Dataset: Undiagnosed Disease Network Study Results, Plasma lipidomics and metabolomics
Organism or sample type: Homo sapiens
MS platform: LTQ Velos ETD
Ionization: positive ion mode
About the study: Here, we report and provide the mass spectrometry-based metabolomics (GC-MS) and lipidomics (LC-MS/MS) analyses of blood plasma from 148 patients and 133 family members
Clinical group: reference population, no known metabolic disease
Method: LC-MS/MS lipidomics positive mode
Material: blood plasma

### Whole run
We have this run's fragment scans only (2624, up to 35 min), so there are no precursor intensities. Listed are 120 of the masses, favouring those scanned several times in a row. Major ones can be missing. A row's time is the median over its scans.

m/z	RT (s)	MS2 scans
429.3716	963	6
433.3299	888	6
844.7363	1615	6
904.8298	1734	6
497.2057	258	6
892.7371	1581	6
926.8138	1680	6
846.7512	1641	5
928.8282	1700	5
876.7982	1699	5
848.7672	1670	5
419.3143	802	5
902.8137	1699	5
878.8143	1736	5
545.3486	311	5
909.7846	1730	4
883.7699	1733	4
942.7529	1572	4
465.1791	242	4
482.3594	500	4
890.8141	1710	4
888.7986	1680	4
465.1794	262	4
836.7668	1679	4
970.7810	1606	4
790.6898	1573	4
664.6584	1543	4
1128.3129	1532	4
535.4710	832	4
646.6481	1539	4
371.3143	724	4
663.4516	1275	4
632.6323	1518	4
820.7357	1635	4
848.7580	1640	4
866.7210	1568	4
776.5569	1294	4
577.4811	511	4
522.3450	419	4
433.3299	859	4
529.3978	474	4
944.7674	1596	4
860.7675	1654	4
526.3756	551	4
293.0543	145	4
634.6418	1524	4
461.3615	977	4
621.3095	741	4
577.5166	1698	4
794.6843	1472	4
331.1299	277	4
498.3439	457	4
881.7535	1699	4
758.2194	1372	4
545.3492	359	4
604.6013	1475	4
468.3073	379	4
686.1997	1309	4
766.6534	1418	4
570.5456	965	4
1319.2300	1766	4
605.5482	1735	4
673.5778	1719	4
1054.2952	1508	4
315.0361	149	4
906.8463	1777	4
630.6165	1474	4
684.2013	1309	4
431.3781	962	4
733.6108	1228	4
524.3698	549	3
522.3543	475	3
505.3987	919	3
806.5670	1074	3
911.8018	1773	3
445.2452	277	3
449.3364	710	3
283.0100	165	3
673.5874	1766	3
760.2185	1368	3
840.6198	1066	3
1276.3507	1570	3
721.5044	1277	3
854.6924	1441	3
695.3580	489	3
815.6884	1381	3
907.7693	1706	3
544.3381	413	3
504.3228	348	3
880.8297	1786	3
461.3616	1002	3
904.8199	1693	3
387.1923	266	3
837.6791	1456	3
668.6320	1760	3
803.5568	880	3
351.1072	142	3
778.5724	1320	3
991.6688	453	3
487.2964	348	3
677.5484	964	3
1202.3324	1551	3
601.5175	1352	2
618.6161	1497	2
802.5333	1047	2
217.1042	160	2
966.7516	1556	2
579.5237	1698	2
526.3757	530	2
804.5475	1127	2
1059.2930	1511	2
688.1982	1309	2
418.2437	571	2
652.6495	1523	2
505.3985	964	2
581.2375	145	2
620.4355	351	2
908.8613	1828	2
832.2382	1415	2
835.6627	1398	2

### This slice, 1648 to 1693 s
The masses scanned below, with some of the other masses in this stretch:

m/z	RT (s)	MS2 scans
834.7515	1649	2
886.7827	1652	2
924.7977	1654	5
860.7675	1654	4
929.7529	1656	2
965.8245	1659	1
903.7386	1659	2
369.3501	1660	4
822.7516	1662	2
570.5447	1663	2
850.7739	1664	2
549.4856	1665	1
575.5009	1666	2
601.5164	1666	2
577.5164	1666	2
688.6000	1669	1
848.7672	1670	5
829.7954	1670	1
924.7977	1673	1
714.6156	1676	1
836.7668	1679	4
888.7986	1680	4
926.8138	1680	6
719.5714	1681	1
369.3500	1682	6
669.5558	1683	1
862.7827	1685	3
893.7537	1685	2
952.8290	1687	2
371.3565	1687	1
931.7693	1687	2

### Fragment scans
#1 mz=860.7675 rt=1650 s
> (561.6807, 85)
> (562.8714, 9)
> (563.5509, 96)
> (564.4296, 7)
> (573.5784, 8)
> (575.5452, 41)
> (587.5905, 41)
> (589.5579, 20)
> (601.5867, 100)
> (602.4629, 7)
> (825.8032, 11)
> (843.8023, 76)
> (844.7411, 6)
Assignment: Tentative composition C54H102NO6+. This scan alone may not settle the call.

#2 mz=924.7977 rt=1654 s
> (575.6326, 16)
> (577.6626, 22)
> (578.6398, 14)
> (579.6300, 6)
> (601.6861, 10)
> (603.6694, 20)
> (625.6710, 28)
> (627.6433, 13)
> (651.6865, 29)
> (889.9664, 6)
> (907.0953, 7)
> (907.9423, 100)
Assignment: Tentative composition C59H106NO6+.

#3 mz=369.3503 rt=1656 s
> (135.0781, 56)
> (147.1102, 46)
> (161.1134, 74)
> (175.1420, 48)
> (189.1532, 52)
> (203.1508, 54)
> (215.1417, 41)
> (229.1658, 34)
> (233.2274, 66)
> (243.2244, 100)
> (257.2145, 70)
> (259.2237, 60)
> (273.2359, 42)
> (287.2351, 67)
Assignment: Ion formula C27H45+; adduct and structure open. This scan alone may not settle the call. Some main peaks are unassigned, so the spectrum may be mixed.

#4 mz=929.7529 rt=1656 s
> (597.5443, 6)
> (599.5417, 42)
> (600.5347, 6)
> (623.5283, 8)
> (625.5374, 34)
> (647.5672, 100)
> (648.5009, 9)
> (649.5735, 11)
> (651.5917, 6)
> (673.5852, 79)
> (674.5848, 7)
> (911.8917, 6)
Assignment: Ion formula C59H102NaO6+; adduct and structure open. Class: Glycerolipids. This scan alone may not settle the call.
Fragment ions:
  597.5443 C37H73O5+
  599.5417 C40H71O3+
  673.5852 C45H78NaO2+

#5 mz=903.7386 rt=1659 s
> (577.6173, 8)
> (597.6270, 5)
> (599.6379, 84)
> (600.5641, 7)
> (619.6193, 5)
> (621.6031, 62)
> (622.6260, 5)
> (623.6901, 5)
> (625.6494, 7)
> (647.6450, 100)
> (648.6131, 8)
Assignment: Ion formula C57H100NaO6+; adduct and structure open. This scan alone may not settle the call.

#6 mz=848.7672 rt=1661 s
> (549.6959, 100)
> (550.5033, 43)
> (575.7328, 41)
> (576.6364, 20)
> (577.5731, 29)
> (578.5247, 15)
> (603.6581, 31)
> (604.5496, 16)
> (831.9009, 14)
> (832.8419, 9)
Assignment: Tentative composition C53H102NO6+.

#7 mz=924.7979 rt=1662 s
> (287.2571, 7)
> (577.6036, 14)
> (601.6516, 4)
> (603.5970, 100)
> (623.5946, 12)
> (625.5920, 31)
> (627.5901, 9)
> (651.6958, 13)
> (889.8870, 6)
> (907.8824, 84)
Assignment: Ion formula C59H106NO6+; adduct and structure open. Class: Glycerolipids. This scan alone may not settle the call.
Fragment ions:
  287.2571 C17H35O3+
  623.5946 C40H79O4+
  625.5920 C43H77O2+
  627.5901 C39H79O5+

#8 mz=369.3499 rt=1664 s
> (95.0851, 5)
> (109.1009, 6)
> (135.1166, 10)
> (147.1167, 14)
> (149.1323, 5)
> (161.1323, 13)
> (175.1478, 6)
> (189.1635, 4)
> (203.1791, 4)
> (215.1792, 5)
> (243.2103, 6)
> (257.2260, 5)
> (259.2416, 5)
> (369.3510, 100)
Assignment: Ion formula C27H45+; adduct and structure open. Class: Steroids and steroid derivatives.
Fragment ions:
  95.0851 C7H11+
  109.1009 C8H13+
  135.1166 C10H15+
  147.1167 C11H15+
  149.1323 C11H17+
  161.1323 C12H17+
  175.1478 C13H19+
  189.1635 C14H21+
  203.1791 C15H23+
  215.1792 C16H23+
  243.2103 C18H27+
  257.2260 C19H29+
  259.2416 C19H31+
  369.3510 C27H45+ precursor

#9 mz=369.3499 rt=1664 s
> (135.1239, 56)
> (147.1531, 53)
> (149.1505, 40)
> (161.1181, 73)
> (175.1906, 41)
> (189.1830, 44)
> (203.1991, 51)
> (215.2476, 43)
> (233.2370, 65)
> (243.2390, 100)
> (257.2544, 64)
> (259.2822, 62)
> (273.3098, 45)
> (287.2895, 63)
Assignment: Ion formula C27H45+; adduct and structure open. This scan alone may not settle the call. Some main peaks are unassigned, so the spectrum may be mixed.

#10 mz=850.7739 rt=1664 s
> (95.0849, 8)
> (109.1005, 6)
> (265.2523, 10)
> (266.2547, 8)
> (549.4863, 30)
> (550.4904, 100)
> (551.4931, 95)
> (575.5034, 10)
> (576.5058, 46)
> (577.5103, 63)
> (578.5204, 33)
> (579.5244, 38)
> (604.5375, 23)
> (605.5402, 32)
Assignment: Ion formula C53H102NO6+; adduct and structure open. What was isolated is the M+2 isotope of that ion.

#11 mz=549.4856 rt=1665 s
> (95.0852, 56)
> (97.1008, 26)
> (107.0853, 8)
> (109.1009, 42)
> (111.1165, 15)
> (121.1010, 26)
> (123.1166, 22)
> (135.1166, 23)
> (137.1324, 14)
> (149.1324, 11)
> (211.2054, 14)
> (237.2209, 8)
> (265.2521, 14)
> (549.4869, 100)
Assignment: Ion formula C35H65O4+; adduct and structure open. Class: Glycerolipids.
Fragment ions:
  95.0852 C7H11+
  97.1008 C7H13+
  107.0853 C8H11+
  109.1009 C8H13+
  111.1165 C8H15+
  121.1010 C9H13+
  123.1166 C9H15+
  135.1166 C10H15+
  137.1324 C10H17+
  149.1324 C11H17+
  211.2054 C14H27O+
  237.2209 C16H29O+
  265.2521 C18H33O+
  549.4869 C35H65O4+ precursor

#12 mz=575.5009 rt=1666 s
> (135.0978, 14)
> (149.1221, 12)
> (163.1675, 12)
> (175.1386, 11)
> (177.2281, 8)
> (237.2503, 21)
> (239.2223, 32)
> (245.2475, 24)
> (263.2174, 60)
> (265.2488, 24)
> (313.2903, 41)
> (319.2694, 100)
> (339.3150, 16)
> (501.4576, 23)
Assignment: Ion formula C37H67O4+; adduct and structure open. This scan alone may not settle the call.

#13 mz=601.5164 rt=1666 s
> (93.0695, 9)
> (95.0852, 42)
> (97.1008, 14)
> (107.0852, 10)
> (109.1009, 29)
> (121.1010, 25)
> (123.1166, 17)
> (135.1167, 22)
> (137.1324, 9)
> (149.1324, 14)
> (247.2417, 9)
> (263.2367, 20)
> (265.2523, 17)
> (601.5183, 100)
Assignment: Likely formula C39H70O5 ([M+H-H2O]+, ion C39H69O4+).
Fragment ions:
  93.0695 C7H9+
  95.0852 C7H11+
  97.1008 C7H13+
  107.0852 C8H11+
  109.1009 C8H13+
  121.1010 C9H13+
  123.1166 C9H15+
  135.1167 C10H15+
  137.1324 C10H17+
  149.1324 C11H17+
  247.2417 C18H31+
  263.2367 C18H31O+
  265.2523 C18H33O+
  601.5183 C39H69O4+ precursor

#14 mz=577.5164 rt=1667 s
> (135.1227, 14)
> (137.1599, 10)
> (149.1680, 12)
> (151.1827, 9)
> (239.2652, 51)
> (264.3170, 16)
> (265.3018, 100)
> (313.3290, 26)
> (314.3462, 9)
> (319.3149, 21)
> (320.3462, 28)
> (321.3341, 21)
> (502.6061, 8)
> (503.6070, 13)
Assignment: Ion formula C37H69O4+; adduct and structure open. This scan alone may not settle the call.

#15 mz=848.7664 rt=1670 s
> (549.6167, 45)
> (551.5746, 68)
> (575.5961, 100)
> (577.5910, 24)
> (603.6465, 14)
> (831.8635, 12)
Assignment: Ion formula C53H102NO6+; adduct and structure open. Class: Glycerolipids. This scan alone may not settle the call.
Fragment ions:
  551.5746 C37H75O2+
  577.5910 C39H77O2+

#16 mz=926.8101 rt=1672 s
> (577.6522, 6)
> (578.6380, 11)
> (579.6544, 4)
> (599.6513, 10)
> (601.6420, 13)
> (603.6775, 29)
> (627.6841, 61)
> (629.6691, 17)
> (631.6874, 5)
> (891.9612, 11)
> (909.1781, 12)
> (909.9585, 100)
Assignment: Tentative composition C59H108NO6+. This scan alone may not settle the call.

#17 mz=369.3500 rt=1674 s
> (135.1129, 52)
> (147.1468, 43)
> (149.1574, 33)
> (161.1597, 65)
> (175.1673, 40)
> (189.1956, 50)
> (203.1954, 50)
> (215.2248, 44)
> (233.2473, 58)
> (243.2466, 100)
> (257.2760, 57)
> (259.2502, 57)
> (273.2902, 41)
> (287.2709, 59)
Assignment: Tentative composition C27H45+. This scan alone may not settle the call. Some main peaks are unassigned, so the spectrum may be mixed.

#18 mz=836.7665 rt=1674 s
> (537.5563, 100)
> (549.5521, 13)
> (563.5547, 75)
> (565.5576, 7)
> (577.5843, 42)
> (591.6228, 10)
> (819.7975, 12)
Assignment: Tentative composition C52H102NO6+. This scan alone may not settle the call.

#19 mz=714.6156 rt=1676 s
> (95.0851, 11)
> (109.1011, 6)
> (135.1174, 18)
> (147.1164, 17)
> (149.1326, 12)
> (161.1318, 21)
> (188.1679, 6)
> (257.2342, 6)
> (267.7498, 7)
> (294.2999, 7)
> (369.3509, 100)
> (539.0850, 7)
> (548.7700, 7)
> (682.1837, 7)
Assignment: [M+NH4]+ of CE 22:6, C49H76O2 (rule-based lipid annotation). Double-bond position and branching are not determined.
Fragment ions:
  95.0851 C7H11+
  109.1011 C8H13+
  135.1174 C10H15+
  147.1164 C11H15+
  149.1326 C11H17+
  161.1318 C12H17+
  369.3509 C27H45+

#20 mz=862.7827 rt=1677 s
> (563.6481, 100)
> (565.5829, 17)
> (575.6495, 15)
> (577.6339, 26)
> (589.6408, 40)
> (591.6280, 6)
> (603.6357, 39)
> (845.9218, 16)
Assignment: Tentative composition C54H104NO6+. This scan alone may not settle the call.

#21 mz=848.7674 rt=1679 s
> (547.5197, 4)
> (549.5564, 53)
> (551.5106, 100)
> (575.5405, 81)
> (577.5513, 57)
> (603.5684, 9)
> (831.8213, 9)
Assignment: Ion formula C53H102NO6+; adduct and structure open. Class: Glycerolipids. This scan alone may not settle the call.
Fragment ions:
  549.5564 C37H73O2+
  575.5405 C38H71O3+
  577.5513 C38H73O3+
  603.5684 C40H75O3+

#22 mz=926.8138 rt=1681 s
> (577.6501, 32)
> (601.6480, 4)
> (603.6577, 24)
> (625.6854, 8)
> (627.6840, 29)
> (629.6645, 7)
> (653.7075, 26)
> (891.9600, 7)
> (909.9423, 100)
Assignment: Tentative composition C59H108NO6+.

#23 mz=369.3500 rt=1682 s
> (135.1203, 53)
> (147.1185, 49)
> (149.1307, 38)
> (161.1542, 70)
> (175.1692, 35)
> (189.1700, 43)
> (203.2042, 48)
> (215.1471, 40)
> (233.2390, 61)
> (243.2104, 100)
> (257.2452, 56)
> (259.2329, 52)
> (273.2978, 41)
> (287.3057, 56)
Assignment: Tentative composition C27H45+. Some main peaks are unassigned, so the spectrum may be mixed.

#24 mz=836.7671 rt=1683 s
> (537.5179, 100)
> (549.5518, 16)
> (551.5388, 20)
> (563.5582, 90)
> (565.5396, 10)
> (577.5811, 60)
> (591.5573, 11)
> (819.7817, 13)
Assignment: Tentative composition C52H102NO6+. This scan alone may not settle the call.

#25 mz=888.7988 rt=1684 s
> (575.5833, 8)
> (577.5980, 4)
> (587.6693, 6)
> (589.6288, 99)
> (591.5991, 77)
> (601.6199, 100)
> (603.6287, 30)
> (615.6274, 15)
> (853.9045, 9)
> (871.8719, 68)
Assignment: Tentative composition C56H106NO6+.

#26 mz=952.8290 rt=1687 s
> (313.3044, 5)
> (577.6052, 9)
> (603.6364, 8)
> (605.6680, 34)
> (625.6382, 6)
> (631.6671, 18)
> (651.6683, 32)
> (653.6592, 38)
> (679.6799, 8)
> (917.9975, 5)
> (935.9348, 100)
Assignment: Tentative composition C61H110NO6+.

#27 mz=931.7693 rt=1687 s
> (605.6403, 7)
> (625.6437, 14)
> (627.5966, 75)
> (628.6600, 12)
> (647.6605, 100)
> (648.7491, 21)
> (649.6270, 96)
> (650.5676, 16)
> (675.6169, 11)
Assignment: Ion formula C59H104NaO6+; adduct and structure open. This scan alone may not settle the call.

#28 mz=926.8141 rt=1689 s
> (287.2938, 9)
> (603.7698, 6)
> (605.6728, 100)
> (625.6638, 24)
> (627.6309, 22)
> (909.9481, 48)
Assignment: Tentative composition C59H108NO6+.

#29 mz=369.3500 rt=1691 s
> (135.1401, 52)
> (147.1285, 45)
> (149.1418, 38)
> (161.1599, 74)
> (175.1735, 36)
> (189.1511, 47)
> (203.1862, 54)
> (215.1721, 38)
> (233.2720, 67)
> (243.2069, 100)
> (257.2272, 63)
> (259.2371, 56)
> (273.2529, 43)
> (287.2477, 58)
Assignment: Ion formula C27H45+; adduct and structure open. This scan alone may not settle the call. Some main peaks are unassigned, so the spectrum may be mixed.

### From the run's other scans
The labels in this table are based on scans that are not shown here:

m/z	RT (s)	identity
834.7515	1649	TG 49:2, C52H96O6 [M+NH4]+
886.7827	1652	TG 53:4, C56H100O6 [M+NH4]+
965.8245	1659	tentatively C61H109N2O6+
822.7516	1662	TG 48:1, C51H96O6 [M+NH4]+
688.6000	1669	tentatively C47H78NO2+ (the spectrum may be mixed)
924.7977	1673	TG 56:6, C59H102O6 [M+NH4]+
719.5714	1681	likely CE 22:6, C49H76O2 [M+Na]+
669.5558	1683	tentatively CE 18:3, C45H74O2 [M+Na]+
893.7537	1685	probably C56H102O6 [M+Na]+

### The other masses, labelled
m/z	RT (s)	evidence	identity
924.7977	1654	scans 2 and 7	tentatively C59H106NO6+
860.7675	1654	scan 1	tentatively C54H102NO6+
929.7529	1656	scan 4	probably C59H102NaO6+
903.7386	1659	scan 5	probably C57H100NaO6+
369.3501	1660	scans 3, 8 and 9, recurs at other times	probably C27H45+ (the spectrum may be mixed) (perhaps background, or a peak's tail)
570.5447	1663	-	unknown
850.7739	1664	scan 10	perhaps an isotope peak of C53H102NO6+
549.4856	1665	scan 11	C35H65O4+
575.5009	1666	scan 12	probably C37H67O4+
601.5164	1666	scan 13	probably C39H70O5 [M+H-H2O]+
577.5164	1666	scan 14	probably C37H69O4+
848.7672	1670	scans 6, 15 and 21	tentatively C53H102NO6+
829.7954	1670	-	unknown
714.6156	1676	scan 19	CE 22:6, C49H76O2 [M+NH4]+
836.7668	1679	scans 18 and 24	tentatively C52H102NO6+
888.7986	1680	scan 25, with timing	probably [M+NH4]+ of the molecule that gives 893.7537 (C56H102O6)
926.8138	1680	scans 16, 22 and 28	tentatively C59H108NO6+
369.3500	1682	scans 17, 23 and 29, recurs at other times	tentatively C27H45+ (the spectrum may be mixed) (perhaps background, or a peak's tail)
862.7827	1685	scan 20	tentatively C54H104NO6+
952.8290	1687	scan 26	tentatively C61H110NO6+
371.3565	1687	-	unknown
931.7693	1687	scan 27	probably C59H104NaO6+

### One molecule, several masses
- At 1685 s, 2 masses probably come from one molecule, C56H102O6: 893.7537 [M+Na]+ and 888.7986 [M+NH4]+.